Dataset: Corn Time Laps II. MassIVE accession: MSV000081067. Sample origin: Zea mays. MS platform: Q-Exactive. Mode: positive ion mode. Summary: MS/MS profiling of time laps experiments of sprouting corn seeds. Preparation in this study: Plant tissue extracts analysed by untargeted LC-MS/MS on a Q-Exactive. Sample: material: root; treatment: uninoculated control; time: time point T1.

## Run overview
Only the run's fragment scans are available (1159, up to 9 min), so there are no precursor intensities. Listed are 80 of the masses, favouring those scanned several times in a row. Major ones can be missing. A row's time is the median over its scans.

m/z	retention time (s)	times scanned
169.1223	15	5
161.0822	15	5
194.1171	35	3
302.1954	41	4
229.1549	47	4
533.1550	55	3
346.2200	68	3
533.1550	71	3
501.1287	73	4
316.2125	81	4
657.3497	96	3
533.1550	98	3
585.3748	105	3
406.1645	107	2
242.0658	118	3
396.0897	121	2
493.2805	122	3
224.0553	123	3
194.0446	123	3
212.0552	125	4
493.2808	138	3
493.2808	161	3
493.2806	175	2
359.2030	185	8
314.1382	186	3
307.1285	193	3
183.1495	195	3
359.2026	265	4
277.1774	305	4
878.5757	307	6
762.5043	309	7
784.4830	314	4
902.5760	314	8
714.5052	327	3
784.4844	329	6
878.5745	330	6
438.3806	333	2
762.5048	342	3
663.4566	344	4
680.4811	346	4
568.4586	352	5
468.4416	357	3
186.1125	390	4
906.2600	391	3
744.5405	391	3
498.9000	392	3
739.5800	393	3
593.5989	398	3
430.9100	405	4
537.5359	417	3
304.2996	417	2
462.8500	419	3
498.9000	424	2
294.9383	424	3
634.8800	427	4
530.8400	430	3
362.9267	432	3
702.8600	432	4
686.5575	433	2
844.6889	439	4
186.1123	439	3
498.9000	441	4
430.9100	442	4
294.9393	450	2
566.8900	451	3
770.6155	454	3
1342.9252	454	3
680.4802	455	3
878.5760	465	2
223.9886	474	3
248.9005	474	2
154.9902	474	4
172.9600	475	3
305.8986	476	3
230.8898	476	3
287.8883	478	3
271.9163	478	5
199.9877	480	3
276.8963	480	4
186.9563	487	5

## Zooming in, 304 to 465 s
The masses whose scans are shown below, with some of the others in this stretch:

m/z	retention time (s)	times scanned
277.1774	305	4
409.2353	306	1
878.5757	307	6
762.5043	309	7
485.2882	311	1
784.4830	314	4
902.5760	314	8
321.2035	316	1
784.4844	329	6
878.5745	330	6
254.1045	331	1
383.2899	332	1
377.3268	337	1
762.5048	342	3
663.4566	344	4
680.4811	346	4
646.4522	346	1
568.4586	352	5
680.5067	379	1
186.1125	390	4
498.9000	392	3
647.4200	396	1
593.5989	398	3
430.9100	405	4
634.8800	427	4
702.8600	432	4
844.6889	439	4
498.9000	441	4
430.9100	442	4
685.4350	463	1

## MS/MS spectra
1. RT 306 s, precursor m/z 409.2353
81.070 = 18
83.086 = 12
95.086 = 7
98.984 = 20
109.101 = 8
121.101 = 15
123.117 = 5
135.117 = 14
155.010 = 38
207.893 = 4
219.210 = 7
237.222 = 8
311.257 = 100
A weak lead: LPA 16:1, C19H37O7P, [M+H]+. Estimated probability 0.56.
Assigned peaks: 81.070: C6H9+ | 83.086: C6H11+ | 95.086: C7H11+ | 98.984: H4O4P+ | 109.101: C8H13+ | 121.101: C9H13+ | 123.117: C9H15+ | 135.117: C10H15+ | 155.010: C3H8O5P+ | 219.210: C16H27+ | 237.222: C16H29O+ | 311.257: C19H35O3+ (loss of H3PO4)

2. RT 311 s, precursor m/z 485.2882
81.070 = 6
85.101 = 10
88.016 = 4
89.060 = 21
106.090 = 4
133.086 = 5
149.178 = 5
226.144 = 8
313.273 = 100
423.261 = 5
A weak lead: LPG 16:0, C22H45O9P, [M+H]+. This ion alone may not settle the call. Estimated probability 0.68.
Assigned peaks: 81.070: C6H9+ | 85.101: C6H13+ | 89.060: C4H9O2+ | 133.086: C6H13O3+ | 313.273: C19H37O3+

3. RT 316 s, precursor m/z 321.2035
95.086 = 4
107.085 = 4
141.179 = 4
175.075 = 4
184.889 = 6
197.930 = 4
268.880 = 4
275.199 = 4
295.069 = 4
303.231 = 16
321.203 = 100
Precursor loses CH2O2 to 275.199. By mass alone: 107.085 C8H11+, 95.086 C7H11+. Formula: undetermined. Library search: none.

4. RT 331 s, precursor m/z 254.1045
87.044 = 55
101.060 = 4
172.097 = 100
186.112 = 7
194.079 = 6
By mass alone: 87.044 C4H7O2+. Candidate ion formulas, none certain: C9H20NO5S+ 0.09. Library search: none.

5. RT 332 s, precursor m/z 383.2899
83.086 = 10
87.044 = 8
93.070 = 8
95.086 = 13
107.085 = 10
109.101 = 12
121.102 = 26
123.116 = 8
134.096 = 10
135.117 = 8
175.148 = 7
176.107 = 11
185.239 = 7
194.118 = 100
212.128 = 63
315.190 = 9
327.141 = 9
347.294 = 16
Best ion formula, uncertain: C21H39N2O4+. Estimated probability 0.70.
Assigned peaks: 83.086: C6H11+ | 87.044: C4H7O2+ | 93.070: C7H9+ | 95.086: C7H11+ | 107.085: C8H11+ | 109.101: C8H13+ | 121.102: C9H13+ | 123.116: C9H15+ | 134.096: C9H12N+ | 135.117: C10H15+ | 175.148: C13H19+ | 176.107: C11H14NO+ | 194.118: C11H16NO2+ | 212.128: C11H18NO3+

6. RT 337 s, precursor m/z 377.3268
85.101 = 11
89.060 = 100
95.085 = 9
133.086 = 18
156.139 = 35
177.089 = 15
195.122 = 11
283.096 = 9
Best ion formula, uncertain: C21H45O5+. This ion alone may not settle the call. Estimated probability 0.89.
Assigned peaks: 85.101: C6H13+ | 95.085: C7H11+ | 195.122: C8H19O5+

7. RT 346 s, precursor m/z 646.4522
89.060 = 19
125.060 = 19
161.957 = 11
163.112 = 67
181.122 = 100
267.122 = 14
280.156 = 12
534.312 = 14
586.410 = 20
By mass alone: 163.112 C11H15O+, 125.060 C7H9O2+, 89.060 C4H9O2+. Commonly read as 89.060 (polyethylene glycol unit), though other structures fit. Formula: undetermined. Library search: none.

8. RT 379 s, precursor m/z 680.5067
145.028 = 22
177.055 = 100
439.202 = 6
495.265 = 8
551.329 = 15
Best ion formula, uncertain: C39H70NO8+. Estimated probability 0.67.
Chance of each structure for C39H66O8 [M+NH4]+: COc1cc(C=CC(=O)OCCCCCCCCCCCCCCCCCCCCCCCCCC(=O)OCC(O)CO)ccc1O, p=38% | COc1cc(C=CC(=O)OCC(O)COC(=O)CCCCCCCCCCCCCCCCCCCCCCCCCO)ccc1O (in silico), p=4% | none of these, p=58%
Assigned peaks: 145.028: C9H5O2+ | 177.055: C10H9O3+

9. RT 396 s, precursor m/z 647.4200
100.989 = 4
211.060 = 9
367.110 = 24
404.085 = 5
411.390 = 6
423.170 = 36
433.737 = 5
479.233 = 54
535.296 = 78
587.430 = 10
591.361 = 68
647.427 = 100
Candidate ion formulas, none certain: C30H63O14+ 0.68. The first would be C30H62O14 as [M+H]+. If C30H63O14+: fragment formulas: 591.361 C26H55O14+, 535.296 C22H47O14+, 479.233 C18H39O14+, 423.170 C14H31O14+, 367.110 C10H23O14+, 211.060 C10H11O5+. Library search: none.

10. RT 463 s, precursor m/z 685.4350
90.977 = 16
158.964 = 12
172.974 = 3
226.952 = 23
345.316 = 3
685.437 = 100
Best ion formula, uncertain: C42H63NaO4P+. This ion alone may not settle the call.

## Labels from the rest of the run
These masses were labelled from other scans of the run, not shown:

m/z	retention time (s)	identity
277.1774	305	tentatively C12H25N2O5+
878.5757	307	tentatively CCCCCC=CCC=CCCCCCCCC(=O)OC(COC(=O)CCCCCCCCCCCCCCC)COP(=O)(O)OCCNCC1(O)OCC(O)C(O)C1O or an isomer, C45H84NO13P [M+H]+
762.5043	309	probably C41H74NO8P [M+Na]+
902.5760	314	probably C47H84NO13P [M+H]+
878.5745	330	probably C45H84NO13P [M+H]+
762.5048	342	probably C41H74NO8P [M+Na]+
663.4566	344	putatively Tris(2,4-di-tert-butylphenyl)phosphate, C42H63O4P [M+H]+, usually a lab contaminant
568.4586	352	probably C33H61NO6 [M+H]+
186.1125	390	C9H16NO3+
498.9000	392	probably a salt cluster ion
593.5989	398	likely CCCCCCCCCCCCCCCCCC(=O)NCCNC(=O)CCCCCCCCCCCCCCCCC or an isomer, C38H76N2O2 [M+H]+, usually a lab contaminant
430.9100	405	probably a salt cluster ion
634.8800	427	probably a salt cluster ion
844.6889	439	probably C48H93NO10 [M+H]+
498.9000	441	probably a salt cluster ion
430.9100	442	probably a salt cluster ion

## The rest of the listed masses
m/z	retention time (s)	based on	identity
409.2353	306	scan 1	tentatively LPA 16:1, C19H37O7P [M+H]+
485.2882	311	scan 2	tentatively LPG 16:0, C22H45O9P [M+H]+
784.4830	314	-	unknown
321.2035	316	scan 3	unknown
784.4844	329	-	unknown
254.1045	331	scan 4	unknown
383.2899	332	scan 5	tentatively C21H39N2O4+
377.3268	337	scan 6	tentatively C21H45O5+
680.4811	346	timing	probably [M+NH4]+ of the molecule that gives 663.4566 (putatively Tris(2,4-di-tert-butylphenyl)phosphate), usually a lab contaminant
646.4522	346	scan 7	unknown
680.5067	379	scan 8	tentatively C39H70NO8+
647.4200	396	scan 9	unknown
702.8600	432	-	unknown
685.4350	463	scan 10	tentatively C42H63NaO4P+

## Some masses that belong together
- At 344 s, 2 masses probably come from one molecule, putatively Tris(2,4-di-tert-butylphenyl)phosphate (C42H63O4P), usually a lab contaminant: 663.4566 [M+H]+ and 680.4811 [M+NH4]+.